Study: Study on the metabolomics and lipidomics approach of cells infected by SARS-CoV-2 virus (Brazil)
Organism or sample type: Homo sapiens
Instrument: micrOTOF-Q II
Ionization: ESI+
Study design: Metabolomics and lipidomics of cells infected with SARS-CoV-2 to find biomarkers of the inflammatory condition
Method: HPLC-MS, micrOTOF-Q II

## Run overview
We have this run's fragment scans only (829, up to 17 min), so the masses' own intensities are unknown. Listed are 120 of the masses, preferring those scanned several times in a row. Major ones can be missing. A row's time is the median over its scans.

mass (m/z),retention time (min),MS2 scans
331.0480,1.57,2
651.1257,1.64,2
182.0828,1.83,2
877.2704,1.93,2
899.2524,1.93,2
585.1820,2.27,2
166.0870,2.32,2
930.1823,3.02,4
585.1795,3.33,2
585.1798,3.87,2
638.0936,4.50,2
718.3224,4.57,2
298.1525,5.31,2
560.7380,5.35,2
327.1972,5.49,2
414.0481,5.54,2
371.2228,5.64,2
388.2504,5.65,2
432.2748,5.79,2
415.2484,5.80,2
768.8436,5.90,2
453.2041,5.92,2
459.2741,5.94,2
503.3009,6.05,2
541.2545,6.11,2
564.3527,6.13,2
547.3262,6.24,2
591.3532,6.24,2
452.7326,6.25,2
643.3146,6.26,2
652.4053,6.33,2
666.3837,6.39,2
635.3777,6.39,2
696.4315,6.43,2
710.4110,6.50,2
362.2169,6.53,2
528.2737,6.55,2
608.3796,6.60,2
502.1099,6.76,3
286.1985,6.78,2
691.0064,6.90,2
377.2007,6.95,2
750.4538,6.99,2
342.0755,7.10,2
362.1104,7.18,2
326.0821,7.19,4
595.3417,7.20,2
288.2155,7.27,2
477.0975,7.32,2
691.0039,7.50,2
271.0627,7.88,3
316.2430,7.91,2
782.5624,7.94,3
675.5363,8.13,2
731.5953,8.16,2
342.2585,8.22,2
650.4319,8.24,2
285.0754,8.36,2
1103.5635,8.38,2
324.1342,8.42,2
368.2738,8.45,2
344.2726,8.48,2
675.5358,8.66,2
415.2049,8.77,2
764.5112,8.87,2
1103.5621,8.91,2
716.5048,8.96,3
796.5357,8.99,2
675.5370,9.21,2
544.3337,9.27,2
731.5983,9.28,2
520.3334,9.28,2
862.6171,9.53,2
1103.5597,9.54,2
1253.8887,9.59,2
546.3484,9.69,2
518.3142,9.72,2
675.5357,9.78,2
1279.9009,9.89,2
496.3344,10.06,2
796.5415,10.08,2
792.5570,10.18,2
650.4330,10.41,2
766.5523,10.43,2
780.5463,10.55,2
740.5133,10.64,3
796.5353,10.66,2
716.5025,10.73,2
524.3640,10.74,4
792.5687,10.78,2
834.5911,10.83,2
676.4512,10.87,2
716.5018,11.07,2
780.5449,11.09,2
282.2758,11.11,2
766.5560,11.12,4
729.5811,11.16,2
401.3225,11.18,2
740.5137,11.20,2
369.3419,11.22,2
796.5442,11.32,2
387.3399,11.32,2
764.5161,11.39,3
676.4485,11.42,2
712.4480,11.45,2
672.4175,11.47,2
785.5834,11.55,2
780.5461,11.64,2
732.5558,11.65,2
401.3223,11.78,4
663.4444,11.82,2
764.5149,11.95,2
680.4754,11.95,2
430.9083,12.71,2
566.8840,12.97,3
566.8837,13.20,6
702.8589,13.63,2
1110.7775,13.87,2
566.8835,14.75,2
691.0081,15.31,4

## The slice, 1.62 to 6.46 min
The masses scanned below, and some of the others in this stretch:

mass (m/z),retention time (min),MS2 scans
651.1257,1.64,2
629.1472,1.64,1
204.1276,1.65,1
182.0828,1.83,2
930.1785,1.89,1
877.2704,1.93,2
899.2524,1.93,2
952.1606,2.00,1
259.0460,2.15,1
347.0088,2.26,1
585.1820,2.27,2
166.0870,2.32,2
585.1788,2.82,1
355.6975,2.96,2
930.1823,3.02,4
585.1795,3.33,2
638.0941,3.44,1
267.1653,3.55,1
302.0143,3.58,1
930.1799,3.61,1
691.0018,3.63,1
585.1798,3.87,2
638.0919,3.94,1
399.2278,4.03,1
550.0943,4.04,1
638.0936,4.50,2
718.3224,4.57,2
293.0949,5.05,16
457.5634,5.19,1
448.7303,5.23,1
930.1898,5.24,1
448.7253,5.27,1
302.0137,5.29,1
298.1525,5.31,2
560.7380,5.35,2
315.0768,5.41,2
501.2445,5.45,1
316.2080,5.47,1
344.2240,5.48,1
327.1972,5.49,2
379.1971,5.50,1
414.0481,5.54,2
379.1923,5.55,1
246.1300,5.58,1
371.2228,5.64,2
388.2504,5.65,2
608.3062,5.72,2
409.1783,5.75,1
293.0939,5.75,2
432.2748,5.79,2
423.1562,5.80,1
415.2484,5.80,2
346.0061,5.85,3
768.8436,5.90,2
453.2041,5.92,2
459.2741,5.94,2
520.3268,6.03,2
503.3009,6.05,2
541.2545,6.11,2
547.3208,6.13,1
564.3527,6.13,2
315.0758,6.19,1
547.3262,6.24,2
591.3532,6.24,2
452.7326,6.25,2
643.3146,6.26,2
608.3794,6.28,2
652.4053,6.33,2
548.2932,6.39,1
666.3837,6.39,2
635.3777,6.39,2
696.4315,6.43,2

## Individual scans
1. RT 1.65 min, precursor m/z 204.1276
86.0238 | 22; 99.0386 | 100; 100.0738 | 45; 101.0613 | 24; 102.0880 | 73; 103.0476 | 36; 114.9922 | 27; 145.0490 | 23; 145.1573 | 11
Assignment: No confident match or formula.

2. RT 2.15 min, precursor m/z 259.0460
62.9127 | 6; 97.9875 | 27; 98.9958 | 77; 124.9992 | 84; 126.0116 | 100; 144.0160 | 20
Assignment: Likely formula C8H10N4O4S ([M+H]+, ion C8H11N4O4S+).
Chance of each structure for C8H10N4O4S [M+H]+: CON=C(C(=O)NCC(=O)O)c1csc(N)n1 (in silico) 19%; not listed 81%
Peak assignments: 97.9875 C3NO3+; 98.9958 C3HNO3+•; 126.0116 C4H4N3S+; 144.0160 C4H4N2O4+•

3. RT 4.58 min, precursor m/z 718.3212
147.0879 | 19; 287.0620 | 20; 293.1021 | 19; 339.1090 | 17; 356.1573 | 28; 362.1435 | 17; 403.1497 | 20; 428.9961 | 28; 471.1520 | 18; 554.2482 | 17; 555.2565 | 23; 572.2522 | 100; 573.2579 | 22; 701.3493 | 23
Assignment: Not annotated.

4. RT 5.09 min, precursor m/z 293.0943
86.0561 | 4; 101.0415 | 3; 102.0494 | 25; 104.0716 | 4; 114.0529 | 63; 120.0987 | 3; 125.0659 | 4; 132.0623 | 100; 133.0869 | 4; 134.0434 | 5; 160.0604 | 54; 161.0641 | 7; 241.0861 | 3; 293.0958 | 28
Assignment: Ion formula C10H17N2O8+; adduct and structure open. This scan alone may not settle the call.

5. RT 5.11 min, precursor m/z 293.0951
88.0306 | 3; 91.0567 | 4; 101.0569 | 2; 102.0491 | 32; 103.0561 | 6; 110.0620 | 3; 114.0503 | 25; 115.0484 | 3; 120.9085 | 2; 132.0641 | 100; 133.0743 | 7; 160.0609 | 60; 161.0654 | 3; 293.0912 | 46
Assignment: [M+H]+ of C10H16N2O8, probably EDTA, O=C(O)CN(CCN(CC(=O)O)CC(=O)O)CC(=O)O. Class: Carboxylic acids and derivatives.
Chance of each structure for C10H16N2O8 [M+H]+: EDTA, O=C(O)CN(CCN(CC(=O)O)CC(=O)O)CC(=O)O 86%; not listed 14%
Peak assignments: 132.0641 C5H10NO3+; 133.0743 C8H9N2+; 160.0609 C6H10NO4+

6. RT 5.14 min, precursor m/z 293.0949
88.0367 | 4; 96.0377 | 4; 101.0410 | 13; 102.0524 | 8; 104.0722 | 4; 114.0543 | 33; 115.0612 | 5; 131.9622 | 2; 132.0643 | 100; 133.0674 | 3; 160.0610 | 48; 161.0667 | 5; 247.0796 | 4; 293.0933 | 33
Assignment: [M+H]+ of C10H16N2O8; best candidate, uncertain: EDTA, O=C(O)CN(CCN(CC(=O)O)CC(=O)O)CC(=O)O. Class: Carboxylic acids and derivatives. This scan alone may not settle the call.
Chance of each structure for C10H16N2O8 [M+H]+: EDTA, O=C(O)CN(CCN(CC(=O)O)CC(=O)O)CC(=O)O 64%; O=COCN(CCN(CC(=O)O)CC(=O)O)COC=O 6%; O=COCN(CCN(CC(=O)O)CC(=O)O)CC(=O)O 4%; CC(=O)ON(CCN(CC(=O)O)CC(=O)O)CC(=O)O 4%; O=CC(O)N(CCN(CC(=O)O)CC(=O)O)CC(=O)O 3%; not listed 19%
Peak assignments: 114.0543 C5H8NO2+; 132.0643 C5H10NO3+; 293.0933 precursor

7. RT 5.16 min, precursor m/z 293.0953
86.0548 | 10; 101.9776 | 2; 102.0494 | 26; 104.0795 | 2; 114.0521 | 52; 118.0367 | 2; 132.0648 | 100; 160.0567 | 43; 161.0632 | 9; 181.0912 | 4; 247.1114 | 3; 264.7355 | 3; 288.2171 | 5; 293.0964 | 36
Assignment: Ion formula C10H17N2O8+; adduct and structure open. This scan alone may not settle the call.

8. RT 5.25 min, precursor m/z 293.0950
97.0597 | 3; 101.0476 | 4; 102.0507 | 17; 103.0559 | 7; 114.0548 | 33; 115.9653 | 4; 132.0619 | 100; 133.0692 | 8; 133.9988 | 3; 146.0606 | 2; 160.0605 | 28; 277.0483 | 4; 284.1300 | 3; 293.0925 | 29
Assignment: Ion formula probably C10H17N2O8+. This scan alone may not settle the call.

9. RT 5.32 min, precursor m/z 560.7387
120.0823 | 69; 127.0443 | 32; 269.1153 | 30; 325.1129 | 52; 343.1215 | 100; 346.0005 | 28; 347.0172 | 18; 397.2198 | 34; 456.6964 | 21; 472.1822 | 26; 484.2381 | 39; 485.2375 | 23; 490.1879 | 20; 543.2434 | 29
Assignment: No confident match or formula.

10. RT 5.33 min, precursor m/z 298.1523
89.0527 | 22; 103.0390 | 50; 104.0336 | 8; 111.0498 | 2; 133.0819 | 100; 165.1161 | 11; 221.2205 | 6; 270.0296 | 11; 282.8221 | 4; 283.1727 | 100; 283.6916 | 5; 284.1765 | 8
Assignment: By mass alone: 104.0336 C3H6NO3+, 103.0390 C4H7O3+.

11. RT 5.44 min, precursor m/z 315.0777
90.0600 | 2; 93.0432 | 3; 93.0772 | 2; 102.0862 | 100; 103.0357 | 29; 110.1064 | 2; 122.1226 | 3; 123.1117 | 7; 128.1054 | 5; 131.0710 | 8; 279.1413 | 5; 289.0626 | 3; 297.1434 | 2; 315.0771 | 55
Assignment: Ion formula C10H16N2NaO8+; adduct and structure open. This ion alone may not settle the call. Much of the strong signal is not assigned to this ion.

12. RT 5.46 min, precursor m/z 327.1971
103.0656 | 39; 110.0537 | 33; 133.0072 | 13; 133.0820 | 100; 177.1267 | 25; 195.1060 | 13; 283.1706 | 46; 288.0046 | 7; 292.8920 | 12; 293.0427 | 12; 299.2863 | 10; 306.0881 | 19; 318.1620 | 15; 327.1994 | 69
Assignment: Ion formula probably C14H31O8+. This scan alone may not settle the call. Much of the strong signal is not assigned to this ion.

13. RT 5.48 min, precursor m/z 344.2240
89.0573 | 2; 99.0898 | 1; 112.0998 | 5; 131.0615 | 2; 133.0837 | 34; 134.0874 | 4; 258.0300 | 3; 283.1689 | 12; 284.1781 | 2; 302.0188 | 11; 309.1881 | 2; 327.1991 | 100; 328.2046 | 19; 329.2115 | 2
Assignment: [M+NH4]+ of C14H30O8; best candidate, uncertain: heptaethylene glycol, OCCOCCOCCOCCOCCOCCOCCO. This scan alone may not settle the call.
Chance of each structure for C14H30O8 [M+NH4]+: heptaethylene glycol, OCCOCCOCCOCCOCCOCCOCCO 69%; not listed 31%
Peak assignments: 327.1991 C14H31O8+

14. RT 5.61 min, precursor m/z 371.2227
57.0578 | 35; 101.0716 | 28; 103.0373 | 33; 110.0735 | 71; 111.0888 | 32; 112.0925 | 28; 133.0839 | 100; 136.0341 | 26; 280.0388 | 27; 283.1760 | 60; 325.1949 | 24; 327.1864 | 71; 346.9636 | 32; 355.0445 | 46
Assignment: Ion formula probably C16H35O9+. This scan alone may not settle the call. Much of the strong signal is not assigned to this ion.

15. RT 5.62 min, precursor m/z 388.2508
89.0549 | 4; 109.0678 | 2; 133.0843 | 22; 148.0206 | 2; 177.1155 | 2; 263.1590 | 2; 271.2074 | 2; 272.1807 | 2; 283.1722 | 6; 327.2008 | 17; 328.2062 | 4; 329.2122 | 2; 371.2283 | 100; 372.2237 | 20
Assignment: [M+NH4]+ of C16H34O9, probably Octaethylene glycol, OCCOCCOCCOCCOCCOCCOCCOCCO. Class: Organooxygen compounds.
Chance of each structure for C16H34O9 [M+NH4]+: Octaethylene glycol, OCCOCCOCCOCCOCCOCCOCCOCCO 86%; not listed 14%
Peak assignments: 133.0843 C6H13O3+; 283.1722 C12H27O7+; 327.2008 C14H31O8+; 371.2283 C16H35O9+; 372.2237 C15H34NO9+

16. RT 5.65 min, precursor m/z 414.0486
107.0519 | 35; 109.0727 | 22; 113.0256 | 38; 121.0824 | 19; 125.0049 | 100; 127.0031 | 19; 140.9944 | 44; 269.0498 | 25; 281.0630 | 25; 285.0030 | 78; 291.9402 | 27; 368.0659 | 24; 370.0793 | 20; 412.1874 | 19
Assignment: By mass alone: 127.0031 C5H3O4+.

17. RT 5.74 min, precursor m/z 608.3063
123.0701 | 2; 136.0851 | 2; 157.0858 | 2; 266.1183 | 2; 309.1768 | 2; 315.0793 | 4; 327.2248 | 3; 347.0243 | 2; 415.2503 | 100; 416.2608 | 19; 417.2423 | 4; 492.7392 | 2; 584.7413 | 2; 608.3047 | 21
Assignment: Likely formula C24H46O16 ([M+NH4]+, ion C24H50NO16+). This scan alone may not settle the call.
Chance of each structure for C24H46O16 [M+NH4]+: O=C(O)C1OC(OCCOCCOCCOCCOCCOCCOCCOCCOCCO)C(O)C(O)C1O (in silico) 15%; not listed 85%
Peak assignments: 415.2503 C18H39O10+; 416.2608 C21H38NO7+; 608.3047 precursor

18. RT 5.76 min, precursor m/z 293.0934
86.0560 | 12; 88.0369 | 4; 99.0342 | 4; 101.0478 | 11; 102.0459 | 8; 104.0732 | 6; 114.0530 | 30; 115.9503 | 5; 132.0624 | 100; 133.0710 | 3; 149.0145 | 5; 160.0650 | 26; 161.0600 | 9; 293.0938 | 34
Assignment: Ion formula probably C10H17N2O8+. This scan alone may not settle the call.

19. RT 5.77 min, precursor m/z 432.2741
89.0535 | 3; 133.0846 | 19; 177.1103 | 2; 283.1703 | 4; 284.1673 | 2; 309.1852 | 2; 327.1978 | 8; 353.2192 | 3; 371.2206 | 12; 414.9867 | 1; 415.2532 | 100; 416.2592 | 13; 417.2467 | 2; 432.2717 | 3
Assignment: [M+NH4]+ of C18H38O10, probably Nonaethylene glycol, OCCOCCOCCOCCOCCOCCOCCOCCOCCO. Class: Organooxygen compounds.
Chance of each structure for C18H38O10 [M+NH4]+: Nonaethylene glycol, OCCOCCOCCOCCOCCOCCOCCOCCOCCO 84%; not listed 16%
Peak assignments: 133.0846 C6H13O3+; 327.1978 C14H31O8+; 415.2532 C18H39O10+

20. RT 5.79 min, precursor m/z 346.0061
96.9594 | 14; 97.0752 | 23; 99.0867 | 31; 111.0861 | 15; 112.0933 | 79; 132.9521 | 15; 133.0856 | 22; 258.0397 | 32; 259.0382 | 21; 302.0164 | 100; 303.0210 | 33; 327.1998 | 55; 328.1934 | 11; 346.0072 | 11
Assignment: Mass differences fit CO2 to 302.0164. By mass alone: 97.0752 C5H9N2+.

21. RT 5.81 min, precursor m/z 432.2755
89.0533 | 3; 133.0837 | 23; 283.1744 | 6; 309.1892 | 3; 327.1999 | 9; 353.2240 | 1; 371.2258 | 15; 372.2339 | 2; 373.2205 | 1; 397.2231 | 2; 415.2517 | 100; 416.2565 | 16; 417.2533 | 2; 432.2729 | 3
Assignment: [M+NH4]+ of C18H38O10, probably Nonaethylene glycol, OCCOCCOCCOCCOCCOCCOCCOCCOCCO. Class: Organooxygen compounds.
Chance of each structure for C18H38O10 [M+NH4]+: Nonaethylene glycol, OCCOCCOCCOCCOCCOCCOCCOCCOCCO 84%; not listed 16%
Peak assignments: 283.1744 C12H27O7+; 327.1999 C14H31O8+; 371.2258 C16H35O9+; 415.2517 C18H39O10+

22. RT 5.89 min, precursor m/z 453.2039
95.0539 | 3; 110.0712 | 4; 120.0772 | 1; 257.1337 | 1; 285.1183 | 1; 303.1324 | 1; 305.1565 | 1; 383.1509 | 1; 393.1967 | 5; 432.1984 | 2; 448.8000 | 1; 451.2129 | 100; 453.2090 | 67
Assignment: Ion formula probably C18H38KO10+. This ion alone may not settle the call. Much of the strong signal is not assigned to this ion.

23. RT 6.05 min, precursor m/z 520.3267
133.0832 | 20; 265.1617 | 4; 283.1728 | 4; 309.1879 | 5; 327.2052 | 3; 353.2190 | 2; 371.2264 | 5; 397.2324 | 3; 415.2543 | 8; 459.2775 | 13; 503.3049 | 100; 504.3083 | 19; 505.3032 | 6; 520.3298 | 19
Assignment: [M+NH4]+ of C22H46O12, probably undecaethylene glycol, OCCOCCOCCOCCOCCOCCOCCOCCOCCOCCOCCO. Class: Organooxygen compounds.
Chance of each structure for C22H46O12 [M+NH4]+: undecaethylene glycol, OCCOCCOCCOCCOCCOCCOCCOCCOCCOCCOCCO 84%; not listed 16%
Peak assignments: 283.1728 C12H27O7+; 371.2264 C16H35O9+; 459.2775 C20H43O11+; 503.3049 C22H47O12+; 520.3298 precursor

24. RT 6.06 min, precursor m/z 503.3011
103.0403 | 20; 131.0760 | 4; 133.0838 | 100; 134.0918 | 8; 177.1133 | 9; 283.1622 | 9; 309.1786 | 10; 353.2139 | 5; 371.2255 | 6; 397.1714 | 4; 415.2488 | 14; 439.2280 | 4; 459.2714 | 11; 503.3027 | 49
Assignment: Comes out with scan 23, and the two masses fit one molecule, C22H46O12, as [M+NH4]+ there and [M+H]+ here. The ion is then C22H47O12+.

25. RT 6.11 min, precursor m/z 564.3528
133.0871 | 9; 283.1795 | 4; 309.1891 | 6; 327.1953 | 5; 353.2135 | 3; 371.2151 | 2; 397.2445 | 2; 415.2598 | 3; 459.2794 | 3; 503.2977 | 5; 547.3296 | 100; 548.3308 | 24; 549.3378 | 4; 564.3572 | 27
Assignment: Ion formula probably C24H54NO13+. This ion alone may not settle the call.
Peak assignments: 309.1891 C14H29O7+; 547.3296 C24H51O13+; 564.3572 precursor

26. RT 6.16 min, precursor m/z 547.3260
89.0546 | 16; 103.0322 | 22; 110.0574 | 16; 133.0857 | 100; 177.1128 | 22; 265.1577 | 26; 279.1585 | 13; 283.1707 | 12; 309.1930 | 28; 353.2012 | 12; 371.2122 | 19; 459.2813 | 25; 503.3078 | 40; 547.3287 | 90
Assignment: [M+H]+ of C24H50O13, probably dodecaethylene glycol, OCCOCCOCCOCCOCCOCCOCCOCCOCCOCCOCCOCCO.

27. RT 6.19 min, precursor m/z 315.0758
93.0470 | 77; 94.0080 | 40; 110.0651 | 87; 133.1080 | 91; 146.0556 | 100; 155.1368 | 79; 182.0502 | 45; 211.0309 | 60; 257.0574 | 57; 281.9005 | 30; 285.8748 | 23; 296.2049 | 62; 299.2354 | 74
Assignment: Ion formula probably C10H16N2NaO8+. This ion alone may not settle the call.

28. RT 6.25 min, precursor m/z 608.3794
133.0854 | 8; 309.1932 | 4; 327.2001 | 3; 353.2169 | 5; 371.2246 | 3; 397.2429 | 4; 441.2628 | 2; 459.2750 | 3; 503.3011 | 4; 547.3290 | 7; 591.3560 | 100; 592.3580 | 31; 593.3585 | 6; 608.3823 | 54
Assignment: [M+NH4]+ of C26H54O14, probably HO-PEG13-OH, OCCOCCOCCOCCOCCOCCOCCOCCOCCOCCOCCOCCOCCO.
Chance of each structure for C26H54O14 [M+NH4]+: HO-PEG13-OH, OCCOCCOCCOCCOCCOCCOCCOCCOCCOCCOCCOCCOCCO 75%; not listed 25%
Peak assignments: 133.0854 C6H13O3+; 503.3011 C22H47O12+; 547.3290 C24H51O13+; 591.3560 C26H55O14+; 608.3823 precursor

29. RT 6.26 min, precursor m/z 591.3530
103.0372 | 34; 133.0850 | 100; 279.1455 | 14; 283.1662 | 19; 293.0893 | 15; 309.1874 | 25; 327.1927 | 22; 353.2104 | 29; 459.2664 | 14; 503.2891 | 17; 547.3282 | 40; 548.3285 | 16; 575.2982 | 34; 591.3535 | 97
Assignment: Comes out with scan 28, and together they fit one molecule, C26H54O14, as [M+NH4]+ there and [M+H]+ here. [M+H]+ of C26H54O14, probably HO-PEG13-OH, OCCOCCOCCOCCOCCOCCOCCOCCOCCOCCOCCOCCOCCO. This scan alone may not settle the call.
Chance of each structure for C26H54O14 [M+H]+: HO-PEG13-OH, OCCOCCOCCOCCOCCOCCOCCOCCOCCOCCOCCOCCOCCO 77%; not listed 23%
Peak assignments: 103.0372 C4H7O3+; 133.0850 C6H13O3+; 283.1662 C19H23O2+; 309.1874 C14H29O7+; 547.3282 C24H51O13+; 591.3535 precursor

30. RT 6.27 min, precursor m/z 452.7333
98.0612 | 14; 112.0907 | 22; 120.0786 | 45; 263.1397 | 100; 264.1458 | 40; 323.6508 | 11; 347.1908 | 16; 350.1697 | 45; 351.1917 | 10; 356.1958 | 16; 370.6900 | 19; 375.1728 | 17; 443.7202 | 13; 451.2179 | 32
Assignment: Not annotated.

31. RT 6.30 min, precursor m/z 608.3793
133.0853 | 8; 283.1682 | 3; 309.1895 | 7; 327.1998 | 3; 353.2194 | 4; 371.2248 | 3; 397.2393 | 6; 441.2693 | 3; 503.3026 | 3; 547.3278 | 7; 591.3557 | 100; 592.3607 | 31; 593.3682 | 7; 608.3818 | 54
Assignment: [M+NH4]+ of C26H54O14, probably HO-PEG13-OH, OCCOCCOCCOCCOCCOCCOCCOCCOCCOCCOCCOCCOCCO.
Chance of each structure for C26H54O14 [M+NH4]+: HO-PEG13-OH, OCCOCCOCCOCCOCCOCCOCCOCCOCCOCCOCCOCCOCCO 75%; not listed 25%
Peak assignments: 133.0853 C6H13O3+; 309.1895 C14H29O7+; 547.3278 C24H51O13+; 591.3557 C26H55O14+

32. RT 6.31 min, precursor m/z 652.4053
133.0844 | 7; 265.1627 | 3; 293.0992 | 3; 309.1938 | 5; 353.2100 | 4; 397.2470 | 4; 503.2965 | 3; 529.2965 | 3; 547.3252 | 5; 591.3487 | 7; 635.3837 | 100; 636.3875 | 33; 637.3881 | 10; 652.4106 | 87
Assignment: Ion formula probably C28H62NO15+. The call may need more than this one scan.
Chance of each structure for C28H58O15 [M+NH4]+: HO-PEG14-OH, OCCOCCOCCOCCOCCOCCOCCOCCOCCOCCOCCOCCOCCOCCO 48%; not listed 52%
Peak assignments: 133.0844 C6H13O3+; 353.2100 C23H29O3+; 635.3837 C28H59O15+; 652.4106 precursor

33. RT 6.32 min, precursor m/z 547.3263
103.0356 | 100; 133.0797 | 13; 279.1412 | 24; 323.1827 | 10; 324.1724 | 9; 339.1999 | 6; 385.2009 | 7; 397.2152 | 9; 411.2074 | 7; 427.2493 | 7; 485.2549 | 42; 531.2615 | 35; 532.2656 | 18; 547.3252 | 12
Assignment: Ion formula probably C24H51O13+. This scan alone may not settle the call. Much of the strong signal is not assigned to this ion.

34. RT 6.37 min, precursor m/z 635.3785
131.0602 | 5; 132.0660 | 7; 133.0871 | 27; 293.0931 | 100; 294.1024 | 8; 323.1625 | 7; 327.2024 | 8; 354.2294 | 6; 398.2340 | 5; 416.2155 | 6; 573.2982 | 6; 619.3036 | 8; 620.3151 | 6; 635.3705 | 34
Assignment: Ion formula probably C28H59O15+. This scan alone may not settle the call. Much of the strong signal is not assigned to this ion.

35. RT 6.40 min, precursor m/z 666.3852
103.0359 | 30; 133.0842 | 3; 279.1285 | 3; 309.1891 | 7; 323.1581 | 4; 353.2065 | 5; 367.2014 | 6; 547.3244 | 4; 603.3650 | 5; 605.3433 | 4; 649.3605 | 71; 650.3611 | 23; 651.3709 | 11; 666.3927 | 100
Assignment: Ion formula probably C28H60NO16+.
Peak assignments: 133.0842 C6H13O3+; 309.1891 C14H29O7+; 649.3605 C28H57O16+; 666.3927 precursor

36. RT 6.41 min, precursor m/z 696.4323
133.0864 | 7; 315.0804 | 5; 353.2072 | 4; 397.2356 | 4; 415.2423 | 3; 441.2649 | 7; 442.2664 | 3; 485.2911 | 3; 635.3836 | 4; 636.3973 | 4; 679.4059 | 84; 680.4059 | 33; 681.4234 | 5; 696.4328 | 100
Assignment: Ion formula probably C30H66NO16+.
Peak assignments: 133.0864 C6H13O3+; 353.2072 C23H29O3+; 635.3836 C28H59O15+; 679.4059 C30H63O16+; 680.4059 C29H62NO16+; 696.4328 precursor

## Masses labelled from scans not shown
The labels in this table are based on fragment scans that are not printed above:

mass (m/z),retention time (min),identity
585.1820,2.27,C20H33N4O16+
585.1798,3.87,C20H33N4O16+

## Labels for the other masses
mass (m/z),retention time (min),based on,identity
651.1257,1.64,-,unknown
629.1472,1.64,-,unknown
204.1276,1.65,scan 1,unknown
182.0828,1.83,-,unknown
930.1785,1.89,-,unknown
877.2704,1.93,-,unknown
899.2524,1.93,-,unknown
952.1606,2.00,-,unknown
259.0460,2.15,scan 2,probably C8H10N4O4S [M+H]+
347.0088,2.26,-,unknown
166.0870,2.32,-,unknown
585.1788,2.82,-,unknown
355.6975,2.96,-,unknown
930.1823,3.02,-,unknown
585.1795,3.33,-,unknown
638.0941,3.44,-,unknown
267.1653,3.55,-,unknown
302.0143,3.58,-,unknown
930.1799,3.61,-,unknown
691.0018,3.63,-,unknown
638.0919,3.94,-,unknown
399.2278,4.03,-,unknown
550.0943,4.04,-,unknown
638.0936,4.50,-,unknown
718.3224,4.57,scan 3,unknown
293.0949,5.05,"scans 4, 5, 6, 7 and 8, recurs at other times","likely EDTA, C10H16N2O8 [M+H]+, usually a lab contaminant (perhaps background, or a peak's tail)"
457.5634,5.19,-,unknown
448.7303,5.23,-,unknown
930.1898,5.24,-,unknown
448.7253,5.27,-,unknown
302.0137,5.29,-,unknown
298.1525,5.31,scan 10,unknown
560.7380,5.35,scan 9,unknown
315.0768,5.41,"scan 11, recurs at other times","probably C10H16N2NaO8+ (the spectrum may be mixed) (perhaps background, or a peak's tail)"
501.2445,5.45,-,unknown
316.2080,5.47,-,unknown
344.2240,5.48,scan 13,"tentatively heptaethylene glycol, C14H30O8 [M+NH4]+, usually a lab contaminant"
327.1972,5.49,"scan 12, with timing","probably [M+H]+ of the molecule that gives 344.2240 (tentatively heptaethylene glycol), usually a lab contaminant"
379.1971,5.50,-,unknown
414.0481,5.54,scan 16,unknown
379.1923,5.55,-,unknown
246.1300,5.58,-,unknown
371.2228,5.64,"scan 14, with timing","probably [M+H]+ of the molecule that gives 388.2504 (likely Octaethylene glycol), usually a lab contaminant"
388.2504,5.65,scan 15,"likely Octaethylene glycol, C16H34O9 [M+NH4]+, usually a lab contaminant"
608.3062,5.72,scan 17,probably C24H46O16 [M+NH4]+
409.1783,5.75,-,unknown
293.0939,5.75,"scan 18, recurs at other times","tentatively C10H17N2O8+ (perhaps background, or a peak's tail)"
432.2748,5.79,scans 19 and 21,"likely Nonaethylene glycol, C18H38O10 [M+NH4]+, usually a lab contaminant"
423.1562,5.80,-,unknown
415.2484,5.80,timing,"probably [M+H]+ of the molecule that gives 432.2748 (likely Nonaethylene glycol), usually a lab contaminant"
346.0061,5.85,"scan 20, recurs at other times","unknown (perhaps background, or a peak's tail)"
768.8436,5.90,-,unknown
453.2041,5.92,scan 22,tentatively C18H38KO10+ (the spectrum may be mixed)
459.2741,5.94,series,"likely a PEG-type polymer or detergent, one of a series with steps of C2H4O"
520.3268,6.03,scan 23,"likely undecaethylene glycol, C22H46O12 [M+NH4]+, usually a lab contaminant"
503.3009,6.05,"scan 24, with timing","probably [M+H]+ of the molecule that gives 520.3268 (likely undecaethylene glycol), usually a lab contaminant"
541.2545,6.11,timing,"probably [M+K]+ of the molecule that gives 520.3268 (likely undecaethylene glycol), usually a lab contaminant"
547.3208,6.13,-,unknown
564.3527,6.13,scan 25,"tentatively C24H54NO13+, in a PEG-type series, so probably a contaminant"
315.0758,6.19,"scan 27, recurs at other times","tentatively C10H16N2NaO8+ (perhaps background, or a peak's tail)"
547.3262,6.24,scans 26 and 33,"likely dodecaethylene glycol, C24H50O13 [M+H]+, usually a lab contaminant"
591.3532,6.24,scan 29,"likely HO-PEG13-OH, C26H54O14 [M+H]+, usually a lab contaminant"
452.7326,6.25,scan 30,unknown
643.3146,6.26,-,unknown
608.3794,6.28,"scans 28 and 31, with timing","probably [M+NH4]+ of the molecule that gives 591.3532 (likely HO-PEG13-OH), usually a lab contaminant"
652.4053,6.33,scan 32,"tentatively C28H62NO15+, in a PEG-type series, so probably a contaminant"
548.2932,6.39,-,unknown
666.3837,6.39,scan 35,tentatively C28H60NO16+
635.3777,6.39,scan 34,"tentatively C28H59O15+ (the spectrum may be mixed), in a PEG-type series, so probably a contaminant"
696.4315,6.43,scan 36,"tentatively C30H66NO16+, in a PEG-type series, so probably a contaminant"

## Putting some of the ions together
- At 5.48 min, 2 masses probably come from one molecule, tentatively heptaethylene glycol (C14H30O8), usually a lab contaminant: 344.2240 [M+NH4]+ and 327.1972 [M+H]+.
- At 5.65 min, 2 masses probably come from one molecule, likely Octaethylene glycol (C16H34O9), usually a lab contaminant: 388.2504 [M+NH4]+ and 371.2228 [M+H]+.
- At 5.79 min, 2 masses probably come from one molecule, likely Nonaethylene glycol (C18H38O10), usually a lab contaminant: 432.2748 [M+NH4]+ and 415.2484 [M+H]+.
- At 6.03 min, 3 masses probably come from one molecule, likely undecaethylene glycol (C22H46O12), usually a lab contaminant: 520.3268 [M+NH4]+, 503.3009 [M+H]+ and 541.2545 [M+K]+.
- At 6.24 min, 2 masses probably come from one molecule, likely HO-PEG13-OH (C26H54O14), usually a lab contaminant: 591.3532 [M+H]+ and 608.3794 [M+NH4]+.